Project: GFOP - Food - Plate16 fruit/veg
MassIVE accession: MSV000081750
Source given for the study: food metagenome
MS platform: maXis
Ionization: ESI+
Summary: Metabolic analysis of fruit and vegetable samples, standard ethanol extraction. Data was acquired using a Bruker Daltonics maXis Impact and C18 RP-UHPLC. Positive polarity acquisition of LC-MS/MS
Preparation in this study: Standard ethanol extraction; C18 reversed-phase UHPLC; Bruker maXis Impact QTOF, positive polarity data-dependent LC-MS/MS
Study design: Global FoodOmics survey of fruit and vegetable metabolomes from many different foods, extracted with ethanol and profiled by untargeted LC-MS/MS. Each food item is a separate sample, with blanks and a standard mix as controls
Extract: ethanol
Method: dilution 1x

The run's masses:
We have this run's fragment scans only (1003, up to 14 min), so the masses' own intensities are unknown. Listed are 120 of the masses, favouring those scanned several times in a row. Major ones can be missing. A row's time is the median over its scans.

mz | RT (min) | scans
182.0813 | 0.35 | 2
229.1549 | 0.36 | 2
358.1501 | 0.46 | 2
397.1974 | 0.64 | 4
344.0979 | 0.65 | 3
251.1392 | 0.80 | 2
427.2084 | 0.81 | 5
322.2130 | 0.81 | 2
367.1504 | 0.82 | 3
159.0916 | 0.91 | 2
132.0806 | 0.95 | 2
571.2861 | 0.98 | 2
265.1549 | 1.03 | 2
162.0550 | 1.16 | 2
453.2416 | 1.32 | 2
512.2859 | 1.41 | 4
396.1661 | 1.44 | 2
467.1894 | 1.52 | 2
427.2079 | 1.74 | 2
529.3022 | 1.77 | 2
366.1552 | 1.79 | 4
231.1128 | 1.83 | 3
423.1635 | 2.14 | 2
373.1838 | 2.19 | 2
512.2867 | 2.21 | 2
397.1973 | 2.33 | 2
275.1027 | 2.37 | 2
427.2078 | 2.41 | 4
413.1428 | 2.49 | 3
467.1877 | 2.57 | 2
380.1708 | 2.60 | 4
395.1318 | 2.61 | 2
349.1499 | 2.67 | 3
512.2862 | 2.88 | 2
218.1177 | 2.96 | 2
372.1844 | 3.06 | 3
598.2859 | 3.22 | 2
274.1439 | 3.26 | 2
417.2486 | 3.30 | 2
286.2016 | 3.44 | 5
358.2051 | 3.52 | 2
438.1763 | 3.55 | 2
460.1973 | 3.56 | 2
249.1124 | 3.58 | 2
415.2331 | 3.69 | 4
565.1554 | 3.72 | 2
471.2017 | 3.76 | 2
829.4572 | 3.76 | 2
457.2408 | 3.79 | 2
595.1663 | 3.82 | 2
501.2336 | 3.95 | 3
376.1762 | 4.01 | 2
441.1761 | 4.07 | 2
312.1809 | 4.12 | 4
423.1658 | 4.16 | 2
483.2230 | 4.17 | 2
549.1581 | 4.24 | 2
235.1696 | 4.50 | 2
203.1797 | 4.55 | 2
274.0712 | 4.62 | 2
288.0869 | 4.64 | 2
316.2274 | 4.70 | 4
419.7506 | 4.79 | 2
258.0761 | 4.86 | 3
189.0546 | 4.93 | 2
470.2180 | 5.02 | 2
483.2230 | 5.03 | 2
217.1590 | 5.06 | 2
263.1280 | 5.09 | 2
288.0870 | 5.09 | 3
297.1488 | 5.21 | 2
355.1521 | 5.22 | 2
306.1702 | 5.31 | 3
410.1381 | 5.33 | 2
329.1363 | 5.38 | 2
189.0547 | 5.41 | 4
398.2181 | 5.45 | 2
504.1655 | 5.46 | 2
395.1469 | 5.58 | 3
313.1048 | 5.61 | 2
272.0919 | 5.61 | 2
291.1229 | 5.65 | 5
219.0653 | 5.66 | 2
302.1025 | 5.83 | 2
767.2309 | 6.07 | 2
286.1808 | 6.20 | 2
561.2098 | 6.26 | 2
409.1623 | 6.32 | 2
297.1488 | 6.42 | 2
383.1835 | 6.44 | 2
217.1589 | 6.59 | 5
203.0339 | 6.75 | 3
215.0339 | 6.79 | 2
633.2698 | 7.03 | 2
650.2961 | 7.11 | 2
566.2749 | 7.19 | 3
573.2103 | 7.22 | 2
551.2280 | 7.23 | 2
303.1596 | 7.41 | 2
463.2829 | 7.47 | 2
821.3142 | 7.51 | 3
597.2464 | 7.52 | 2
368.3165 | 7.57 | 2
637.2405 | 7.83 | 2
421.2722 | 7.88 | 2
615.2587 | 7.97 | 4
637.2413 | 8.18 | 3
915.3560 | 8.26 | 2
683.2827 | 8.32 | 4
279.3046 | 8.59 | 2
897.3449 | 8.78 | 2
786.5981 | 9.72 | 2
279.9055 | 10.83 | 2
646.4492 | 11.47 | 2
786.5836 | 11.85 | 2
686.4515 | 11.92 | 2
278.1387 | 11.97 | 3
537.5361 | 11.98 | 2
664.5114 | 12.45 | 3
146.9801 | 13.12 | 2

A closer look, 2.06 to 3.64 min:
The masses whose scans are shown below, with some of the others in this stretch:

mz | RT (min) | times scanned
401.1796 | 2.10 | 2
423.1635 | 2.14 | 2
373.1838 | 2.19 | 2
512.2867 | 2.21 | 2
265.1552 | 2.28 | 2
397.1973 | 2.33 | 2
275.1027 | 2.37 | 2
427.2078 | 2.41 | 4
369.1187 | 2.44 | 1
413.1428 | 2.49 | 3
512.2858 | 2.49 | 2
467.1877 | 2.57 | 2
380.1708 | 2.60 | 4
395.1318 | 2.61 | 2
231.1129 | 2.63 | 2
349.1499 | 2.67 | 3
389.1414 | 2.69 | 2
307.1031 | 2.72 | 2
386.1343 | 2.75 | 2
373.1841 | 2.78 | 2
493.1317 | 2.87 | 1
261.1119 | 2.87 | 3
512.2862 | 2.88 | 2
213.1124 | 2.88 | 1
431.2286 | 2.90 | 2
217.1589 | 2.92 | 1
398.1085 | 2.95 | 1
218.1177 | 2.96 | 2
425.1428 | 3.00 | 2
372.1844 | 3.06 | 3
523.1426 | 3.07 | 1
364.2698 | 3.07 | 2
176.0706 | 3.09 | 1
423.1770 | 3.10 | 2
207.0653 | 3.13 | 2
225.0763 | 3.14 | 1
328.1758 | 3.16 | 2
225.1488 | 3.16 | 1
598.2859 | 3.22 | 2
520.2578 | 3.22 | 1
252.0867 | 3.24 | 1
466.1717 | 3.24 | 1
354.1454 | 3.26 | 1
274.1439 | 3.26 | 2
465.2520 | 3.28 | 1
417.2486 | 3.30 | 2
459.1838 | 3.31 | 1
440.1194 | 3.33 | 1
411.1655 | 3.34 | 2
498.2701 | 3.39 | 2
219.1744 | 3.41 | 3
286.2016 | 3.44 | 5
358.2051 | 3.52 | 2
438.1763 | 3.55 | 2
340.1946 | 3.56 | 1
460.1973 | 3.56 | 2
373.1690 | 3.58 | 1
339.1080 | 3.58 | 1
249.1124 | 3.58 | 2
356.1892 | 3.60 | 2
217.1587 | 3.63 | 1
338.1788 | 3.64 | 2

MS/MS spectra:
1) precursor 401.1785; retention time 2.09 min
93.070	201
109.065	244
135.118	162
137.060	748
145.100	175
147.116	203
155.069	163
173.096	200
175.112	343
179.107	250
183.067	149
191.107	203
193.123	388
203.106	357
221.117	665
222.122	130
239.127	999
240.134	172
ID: Low-mass fragments fit 109.065 C7H9O+, 93.070 C7H9+. No formula scored well. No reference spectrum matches.

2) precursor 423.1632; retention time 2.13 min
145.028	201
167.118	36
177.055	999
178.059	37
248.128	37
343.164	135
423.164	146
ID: Likely formula C19H28O9 ([M+Na]+, ion C19H28NaO9+). This ion alone may not settle the call.
Peak assignments: m/z 423.164 C19H28NaO9+ precursor | m/z 177.055 C10H9O3+ | m/z 145.028 C9H5O2+

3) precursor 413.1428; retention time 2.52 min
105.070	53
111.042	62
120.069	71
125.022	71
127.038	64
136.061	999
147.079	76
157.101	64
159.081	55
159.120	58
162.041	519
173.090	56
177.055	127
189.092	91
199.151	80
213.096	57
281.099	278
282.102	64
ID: [M+H]+ of C15H20N6O8, probably N6-Threonylcarbamoyladenosine, CC(O)C(NC(=O)Nc1ncnc2c1ncn2C1OC(CO)C(O)C1O)C(=O)O. Likely class: Purine nucleosides.
Possible structures for C15H20N6O8 [M+H]+ (probability): N6-Threonylcarbamoyladenosine, CC(O)C(NC(=O)Nc1ncnc2c1ncn2C1OC(CO)C(O)C1O)C(=O)O (72%) | none of these (28%)
Peak assignments: m/z 281.099 C10H13N6O4+ from *n1cnc2c(NC(=O)NC(C(=O)O)C(C)O)ncnc21 | m/z 213.096 C7H17O7+ | m/z 177.055 C10H9O3+ | m/z 162.041 C6H4N5O+ | m/z 127.038 C6H7O3+ | m/z 125.022 C6H5O3+ | m/z 105.070 C8H9+

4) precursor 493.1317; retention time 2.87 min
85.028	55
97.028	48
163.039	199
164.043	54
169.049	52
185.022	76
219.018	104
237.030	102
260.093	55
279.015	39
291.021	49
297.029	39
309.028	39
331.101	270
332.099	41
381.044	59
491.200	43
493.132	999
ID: The ion is C21H26NaO12+. This ion alone may not settle the call.

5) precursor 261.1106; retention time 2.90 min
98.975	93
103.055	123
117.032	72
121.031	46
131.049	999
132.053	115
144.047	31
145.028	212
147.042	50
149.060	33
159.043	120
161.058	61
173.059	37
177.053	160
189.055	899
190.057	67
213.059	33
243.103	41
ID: The ion is C13H18NaO4+. May be an in-source fragment.

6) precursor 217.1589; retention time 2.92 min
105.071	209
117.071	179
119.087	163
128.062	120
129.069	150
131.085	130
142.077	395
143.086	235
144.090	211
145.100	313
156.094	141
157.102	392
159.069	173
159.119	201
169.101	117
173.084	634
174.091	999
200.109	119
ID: Tentative composition C15H21O+.

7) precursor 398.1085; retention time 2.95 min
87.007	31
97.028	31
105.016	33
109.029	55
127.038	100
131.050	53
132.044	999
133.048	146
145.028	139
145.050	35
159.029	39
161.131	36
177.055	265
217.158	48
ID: Likely formula C17H19NO10 ([M+H]+, ion C17H20NO10+).
Possible structures for C17H19NO10 [M+H]+ (probability): O=C(O)CC(=O)OCC1OC(OC2C(O)=Nc3ccccc32)C(O)C(O)C1O (in silico) (12%) | none of these (88%)
Peak assignments: m/z 177.055 C10H9O3+ | m/z 145.028 C9H5O2+ | m/z 132.044 C8H6NO+ | m/z 131.050 C9H7O+ | m/z 127.038 C6H7O3+ | m/z 109.029 C6H5O2+

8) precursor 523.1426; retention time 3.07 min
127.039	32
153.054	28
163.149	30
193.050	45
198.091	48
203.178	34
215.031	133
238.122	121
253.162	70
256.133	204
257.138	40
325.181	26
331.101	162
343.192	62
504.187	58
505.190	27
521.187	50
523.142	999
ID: The ion is C22H28NaO13+.

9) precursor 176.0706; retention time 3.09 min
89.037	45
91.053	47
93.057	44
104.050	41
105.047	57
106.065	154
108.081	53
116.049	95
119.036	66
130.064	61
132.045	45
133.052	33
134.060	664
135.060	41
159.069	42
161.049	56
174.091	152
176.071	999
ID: Tentative composition C10H10NO2+. The call may need more than this one scan.
Possible structures for C10H9NO2 [M+H]+ (probability): 1-hydroxy-2-methylquinolin-4-one, Cc1cc(=O)c2ccccc2n1O (33%) | none of these (67%)
Peak assignments: m/z 176.071 C10H10NO2+ precursor | m/z 134.060 C8H8NO+ (C2H2O lost) | m/z 132.045 C8H6NO+ (C2H4O lost) | m/z 130.064 C9H8N+ (CH2O2 lost) | m/z 116.049 C8H6N+ (C2H4O2 lost) | m/z 106.065 C7H8N+ (C3H2O2 lost) | m/z 104.050 C7H6N+ (C3H4O2 lost) | m/z 91.053 C7H7+ (C3H3NO2 lost)

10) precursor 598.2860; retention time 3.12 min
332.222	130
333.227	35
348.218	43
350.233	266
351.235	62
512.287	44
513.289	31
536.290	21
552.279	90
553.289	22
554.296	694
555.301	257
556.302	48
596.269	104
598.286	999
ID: Tentative composition C29H44NO12+.
Peak assignments: m/z 598.286 C29H44NO12+ precursor | m/z 554.296 C28H44NO10+ (CO2 lost) | m/z 552.279 C28H42NO10+ (CH2O2 lost) | m/z 350.233 C20H32NO4+ | m/z 348.218 C20H30NO4+ | m/z 332.222 C20H30NO3+

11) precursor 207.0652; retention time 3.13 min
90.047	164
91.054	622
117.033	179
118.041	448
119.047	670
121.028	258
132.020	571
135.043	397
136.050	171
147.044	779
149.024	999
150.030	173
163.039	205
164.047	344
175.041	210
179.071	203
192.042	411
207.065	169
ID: [M+H-H2O]+ of C11H12O5; best candidate, uncertain: Sinapic acid, COc1cc(C=CC(=O)O)cc(OC)c1O. Likely class: Cinnamic acids and derivatives.
Possible structures for C11H12O5 [M+H-H2O]+ (probability): Sinapic acid, COc1cc(C=CC(=O)O)cc(OC)c1O (69%) | none of these (31%)
Peak assignments: m/z 207.065 C11H11O4+ precursor | m/z 192.042 C10H8O4+• | m/z 179.071 C10H11O3+ (CO lost) | m/z 164.047 C9H8O3+• | m/z 163.039 C9H7O3+ (C2H4O lost) | m/z 149.024 C8H5O3+ (C3H6O lost) | m/z 147.044 C9H7O2+ (C2H4O2 lost) | m/z 135.043 C8H7O2+ (C3H4O2 lost) | m/z 121.028 C7H5O2+ (C4H6O2 lost) | m/z 118.041 C8H6O+• | m/z 117.033 C8H5O+ (C3H6O3 lost) | m/z 91.054 C7H7+ (C4H4O4 lost) | m/z 90.047 C7H6+•

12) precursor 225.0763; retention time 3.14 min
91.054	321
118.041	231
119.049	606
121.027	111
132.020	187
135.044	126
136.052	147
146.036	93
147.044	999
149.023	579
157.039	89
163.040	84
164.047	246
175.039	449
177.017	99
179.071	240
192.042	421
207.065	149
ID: Elutes with scan 11, and the two masses fit one molecule, C11H12O5, as [M+H-H2O]+ there and [M+H]+ here. Tentative: Sinapic acid (C11H12O5, [M+H]+), COc1cc(C=CC(=O)O)cc(OC)c1O, or a close isomer. Compound class: Phenylpropanoids and polyketides > Cinnamic acids and derivatives.
Peak assignments: m/z 207.065 C11H11O4+ (H2O lost) | m/z 192.042 C10H8O4+• | m/z 179.071 C10H11O3+ (CH2O2 lost) | m/z 175.039 C10H7O3+ | m/z 164.047 C9H8O3+• | m/z 149.023 C8H5O3+ (C3H8O2 lost) | m/z 147.044 C9H7O2+ (C2H6O3 lost) | m/z 135.044 C8H7O2+ (C3H6O3 lost) | m/z 119.049 C8H7O+ (C3H6O4 lost) | m/z 118.041 C8H6O+• | m/z 91.054 C7H7+ (C4H6O5 lost)

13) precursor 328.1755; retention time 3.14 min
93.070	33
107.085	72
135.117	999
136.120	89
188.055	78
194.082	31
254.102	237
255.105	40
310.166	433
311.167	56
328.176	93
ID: Likely formula C16H25NO6 ([M+H]+, ion C16H26NO6+).
Peak assignments: m/z 328.176 C16H26NO6+ precursor | m/z 254.102 C12H16NO5+ (C4H10O lost) | m/z 188.055 C7H10NO5+ (C9H16O lost) | m/z 135.117 C10H15+ (C6H11NO6 lost) | m/z 107.085 C8H11+

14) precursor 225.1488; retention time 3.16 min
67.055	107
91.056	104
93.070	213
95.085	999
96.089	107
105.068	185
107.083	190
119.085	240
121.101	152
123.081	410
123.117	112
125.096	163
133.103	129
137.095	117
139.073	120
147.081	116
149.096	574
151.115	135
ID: Likely formula C13H20O3 ([M+H]+, ion C13H21O3+).
Peak assignments: m/z 149.096 C10H13O+ (C3H8O2 lost) | m/z 137.095 C9H13O+ (C4H8O2 lost) | m/z 125.096 C8H13O+ (C5H8O2 lost) | m/z 123.117 C9H15+ (C4H6O3 lost) | m/z 121.101 C9H13+ (C4H8O3 lost) | m/z 119.085 C9H11+ (C4H10O3 lost) | m/z 95.085 C7H11+ (C6H10O3 lost) | m/z 93.070 C7H9+ (C6H12O3 lost) | m/z 67.055 C5H7+ (C8H14O3 lost)

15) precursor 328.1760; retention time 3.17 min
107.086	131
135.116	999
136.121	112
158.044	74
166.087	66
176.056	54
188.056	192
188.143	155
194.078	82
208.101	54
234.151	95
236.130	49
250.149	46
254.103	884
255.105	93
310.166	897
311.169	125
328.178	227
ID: Likely formula C16H25NO6 ([M+H]+, ion C16H26NO6+).
Peak assignments: m/z 328.178 C16H26NO6+ precursor | m/z 310.166 C16H24NO5+ (H2O lost) | m/z 254.103 C12H16NO5+ (C4H10O lost) | m/z 188.143 C13H18N+ (C3H8O6 lost) | m/z 188.056 C7H10NO5+ (C9H16O lost) | m/z 135.116 C10H15+ (C6H11NO6 lost) | m/z 107.086 C8H11+

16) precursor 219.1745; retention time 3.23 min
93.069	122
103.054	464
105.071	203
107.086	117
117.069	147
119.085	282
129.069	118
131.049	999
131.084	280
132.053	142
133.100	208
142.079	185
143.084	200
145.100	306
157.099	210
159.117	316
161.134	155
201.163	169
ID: The ion is C15H23O+.

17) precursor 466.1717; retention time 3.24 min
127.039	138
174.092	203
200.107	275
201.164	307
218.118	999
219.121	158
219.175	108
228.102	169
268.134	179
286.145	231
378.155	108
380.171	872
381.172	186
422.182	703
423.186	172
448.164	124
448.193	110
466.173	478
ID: Mass differences fit CO2 to 422.182, C3H2O3 to 380.171. Low-mass fragments fit 127.039 C6H7O3+. No formula scored well. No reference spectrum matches.

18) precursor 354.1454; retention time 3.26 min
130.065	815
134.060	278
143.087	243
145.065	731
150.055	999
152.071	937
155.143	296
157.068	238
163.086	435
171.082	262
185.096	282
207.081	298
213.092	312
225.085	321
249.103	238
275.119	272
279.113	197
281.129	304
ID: Likely formula C19H19N3O4 ([M+H]+, ion C19H20N3O4+).
Possible structures for C19H19N3O4 [M+H]+ (probability): Cc1ncc(CO)c(C2NC(C(=O)O)Cc3c2[nH]c2ccccc32)c1O (46%) | Cc1ncc(CO)c(C=NC(Cc2c[nH]c3ccccc23)C(=O)O)c1O (9%) | O=C(O)C1=CC(=CC=NC(Cc2c[nH]c3ccccc23)C(=O)O)CCN1 (3%) | none of these (42%)
Peak assignments: m/z 281.129 C17H17N2O2+ (C2H3NO2 lost) | m/z 279.113 C17H15N2O2+ (C2H5NO2 lost) | m/z 275.119 C18H15N2O+ (CH5NO3 lost) | m/z 207.081 C15H11O+ (C4H9N3O3 lost) | m/z 185.096 C13H13O+ (C6H7N3O3 lost) | m/z 163.086 C9H11N2O+ (C10H9NO3 lost) | m/z 152.071 C8H10NO2+ | m/z 150.055 C8H8NO2+ | m/z 145.065 C10H9O+ | m/z 134.060 C8H8NO+ | m/z 130.065 C9H8N+

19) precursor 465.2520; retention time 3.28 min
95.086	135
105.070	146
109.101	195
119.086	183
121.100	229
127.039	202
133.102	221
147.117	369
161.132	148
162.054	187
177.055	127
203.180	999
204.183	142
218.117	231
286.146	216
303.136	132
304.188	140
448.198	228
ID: Low-mass fragments fit 161.132 C12H17+, 147.117 C11H15+, 127.039 C6H7O3+, 109.101 C8H13+, 105.070 C8H9+, 95.086 C7H11+. No formula scored well. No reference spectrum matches.

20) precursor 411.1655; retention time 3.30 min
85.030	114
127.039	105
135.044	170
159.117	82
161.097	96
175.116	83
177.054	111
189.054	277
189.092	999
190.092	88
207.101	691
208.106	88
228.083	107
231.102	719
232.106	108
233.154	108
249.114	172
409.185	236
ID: Likely formula C20H26O9 ([M+H]+, ion C20H27O9+).
Possible structures for C20H26O9 [M+H]+ (probability): CC(COC1OC(CO)C(O)C(O)C1O)C1Cc2c(ccc3c2OC(=O)CC3)O1 (17%) | CC(C)(OC1OC(CO)C(O)C(O)C1O)C1Cc2c(ccc3c2OC(=O)CC3)O1 (in silico) (9%) | none of these (74%)
Peak assignments: m/z 233.154 C15H21O2+ (C5H6O7 lost) | m/z 231.102 C14H15O3+ (C6H12O6 lost) | m/z 207.101 C12H15O3+ | m/z 189.092 C12H13O2+ | m/z 189.054 C11H9O3+ | m/z 177.054 C10H9O3+ | m/z 161.097 C11H13O+ | m/z 159.117 C12H15+ | m/z 135.044 C8H7O2+ | m/z 127.039 C6H7O3+

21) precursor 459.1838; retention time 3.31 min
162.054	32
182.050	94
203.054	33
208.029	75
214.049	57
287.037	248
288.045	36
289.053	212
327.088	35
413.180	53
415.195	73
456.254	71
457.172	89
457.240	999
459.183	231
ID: The ion is C19H32NaO11+. This scan alone may not settle the call. Much of the strong signal is not assigned to this ion.

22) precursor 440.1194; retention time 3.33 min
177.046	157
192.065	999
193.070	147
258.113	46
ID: Likely formula C19H21NO11 ([M+H]+, ion C19H22NO11+). Likely class: Organooxygen compounds.
Peak assignments: m/z 258.113 C15H16NO3+ (C4H6O8 lost) | m/z 192.065 C10H10NO3+

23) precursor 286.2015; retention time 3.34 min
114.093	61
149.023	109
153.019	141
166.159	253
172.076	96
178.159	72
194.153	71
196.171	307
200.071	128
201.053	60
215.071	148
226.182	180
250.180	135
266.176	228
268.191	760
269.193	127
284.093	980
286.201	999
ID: The ion is C15H28NO4+. This scan alone may not settle the call.

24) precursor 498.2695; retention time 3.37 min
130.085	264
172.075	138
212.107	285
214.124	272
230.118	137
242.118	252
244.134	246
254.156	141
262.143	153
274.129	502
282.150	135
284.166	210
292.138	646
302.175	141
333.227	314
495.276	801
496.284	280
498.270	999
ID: No formula scored well. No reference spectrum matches.

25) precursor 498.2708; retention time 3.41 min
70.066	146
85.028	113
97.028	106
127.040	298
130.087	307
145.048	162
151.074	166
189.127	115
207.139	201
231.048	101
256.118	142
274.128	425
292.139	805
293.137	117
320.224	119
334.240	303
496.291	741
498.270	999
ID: Low-mass fragments fit 130.087 C6H12NO2+, 85.028 C4H5O2+. No formula scored well. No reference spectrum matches.

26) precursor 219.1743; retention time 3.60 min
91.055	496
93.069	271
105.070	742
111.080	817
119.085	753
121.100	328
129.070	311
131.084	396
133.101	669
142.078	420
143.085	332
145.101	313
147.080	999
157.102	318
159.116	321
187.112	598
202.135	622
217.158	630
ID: The ion is C15H23O+.
Peak assignments: m/z 159.116 C12H15+ (C3H8O lost) | m/z 147.080 C10H11O+ (C5H12 lost) | m/z 145.101 C11H13+ (C4H10O lost) | m/z 133.101 C10H13+ (C5H10O lost) | m/z 131.084 C10H11+ (C5H12O lost) | m/z 119.085 C9H11+ (C6H12O lost) | m/z 111.080 C7H11O+ (C8H12 lost) | m/z 105.070 C8H9+ (C7H14O lost) | m/z 91.055 C7H7+ (C8H16O lost)

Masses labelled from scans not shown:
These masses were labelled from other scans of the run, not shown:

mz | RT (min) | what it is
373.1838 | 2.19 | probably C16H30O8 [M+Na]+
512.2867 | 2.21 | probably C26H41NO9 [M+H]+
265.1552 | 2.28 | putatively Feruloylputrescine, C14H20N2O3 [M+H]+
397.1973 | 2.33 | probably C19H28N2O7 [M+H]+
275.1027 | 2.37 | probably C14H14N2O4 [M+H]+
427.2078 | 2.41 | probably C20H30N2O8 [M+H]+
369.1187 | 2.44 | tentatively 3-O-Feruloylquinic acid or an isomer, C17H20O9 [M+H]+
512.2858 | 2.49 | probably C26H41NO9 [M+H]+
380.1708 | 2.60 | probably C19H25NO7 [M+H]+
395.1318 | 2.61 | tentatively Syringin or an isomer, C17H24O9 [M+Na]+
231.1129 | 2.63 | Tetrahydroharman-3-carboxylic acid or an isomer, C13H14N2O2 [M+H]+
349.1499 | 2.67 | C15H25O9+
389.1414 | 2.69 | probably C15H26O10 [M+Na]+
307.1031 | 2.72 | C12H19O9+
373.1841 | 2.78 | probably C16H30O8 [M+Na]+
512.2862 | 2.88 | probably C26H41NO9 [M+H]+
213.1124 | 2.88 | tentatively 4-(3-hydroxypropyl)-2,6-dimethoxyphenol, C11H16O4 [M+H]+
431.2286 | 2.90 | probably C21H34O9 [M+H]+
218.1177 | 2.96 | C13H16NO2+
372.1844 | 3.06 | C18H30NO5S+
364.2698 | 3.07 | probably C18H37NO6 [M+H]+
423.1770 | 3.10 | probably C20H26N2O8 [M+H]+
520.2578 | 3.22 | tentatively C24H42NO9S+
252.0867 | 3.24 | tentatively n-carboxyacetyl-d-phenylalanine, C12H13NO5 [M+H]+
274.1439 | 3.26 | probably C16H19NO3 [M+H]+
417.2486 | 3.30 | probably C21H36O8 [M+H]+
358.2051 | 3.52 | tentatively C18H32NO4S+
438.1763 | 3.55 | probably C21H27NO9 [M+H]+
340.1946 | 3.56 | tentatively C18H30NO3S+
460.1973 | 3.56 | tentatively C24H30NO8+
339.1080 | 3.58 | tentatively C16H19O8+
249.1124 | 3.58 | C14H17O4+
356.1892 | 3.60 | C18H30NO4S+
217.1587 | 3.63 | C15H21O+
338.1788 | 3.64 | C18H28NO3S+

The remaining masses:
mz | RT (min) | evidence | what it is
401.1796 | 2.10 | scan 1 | unknown
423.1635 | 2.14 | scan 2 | probably C19H28O9 [M+Na]+
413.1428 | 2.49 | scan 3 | likely N6-Threonylcarbamoyladenosine, C15H20N6O8 [M+H]+
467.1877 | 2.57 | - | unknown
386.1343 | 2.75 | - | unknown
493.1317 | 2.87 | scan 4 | probably C21H26NaO12+
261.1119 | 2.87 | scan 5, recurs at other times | probably C13H18NaO4+ (perhaps background, or a peak's tail)
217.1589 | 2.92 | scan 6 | tentatively C15H21O+
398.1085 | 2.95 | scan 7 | probably C17H19NO10 [M+H]+
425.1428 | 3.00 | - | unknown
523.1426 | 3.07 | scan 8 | probably C22H28NaO13+
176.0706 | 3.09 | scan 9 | tentatively C10H10NO2+
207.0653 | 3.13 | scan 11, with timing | probably [M+H-H2O]+ of the molecule that gives 225.0763 (tentatively Sinapic acid or an isomer)
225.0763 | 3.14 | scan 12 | tentatively Sinapic acid or an isomer, C11H12O5 [M+H]+
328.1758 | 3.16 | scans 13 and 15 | probably C16H25NO6 [M+H]+
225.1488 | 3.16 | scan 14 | probably C13H20O3 [M+H]+
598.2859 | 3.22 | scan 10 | tentatively C29H44NO12+
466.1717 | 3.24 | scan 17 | unknown
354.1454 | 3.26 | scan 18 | probably C19H19N3O4 [M+H]+
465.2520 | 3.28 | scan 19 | unknown
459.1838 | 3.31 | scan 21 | probably C19H32NaO11+ (the spectrum may be mixed)
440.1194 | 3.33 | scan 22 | probably C19H21NO11 [M+H]+
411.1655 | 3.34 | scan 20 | probably C20H26O9 [M+H]+
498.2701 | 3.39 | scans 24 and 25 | unknown
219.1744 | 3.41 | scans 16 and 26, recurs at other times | probably C15H23O+ (perhaps background, or a peak's tail)
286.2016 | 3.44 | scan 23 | probably C15H28NO4+
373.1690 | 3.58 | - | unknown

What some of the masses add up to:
- At 3.14 min, 2 masses probably come from one molecule, tentatively Sinapic acid or an isomer (C11H12O5): 225.0763 [M+H]+ and 207.0653 [M+H-H2O]+.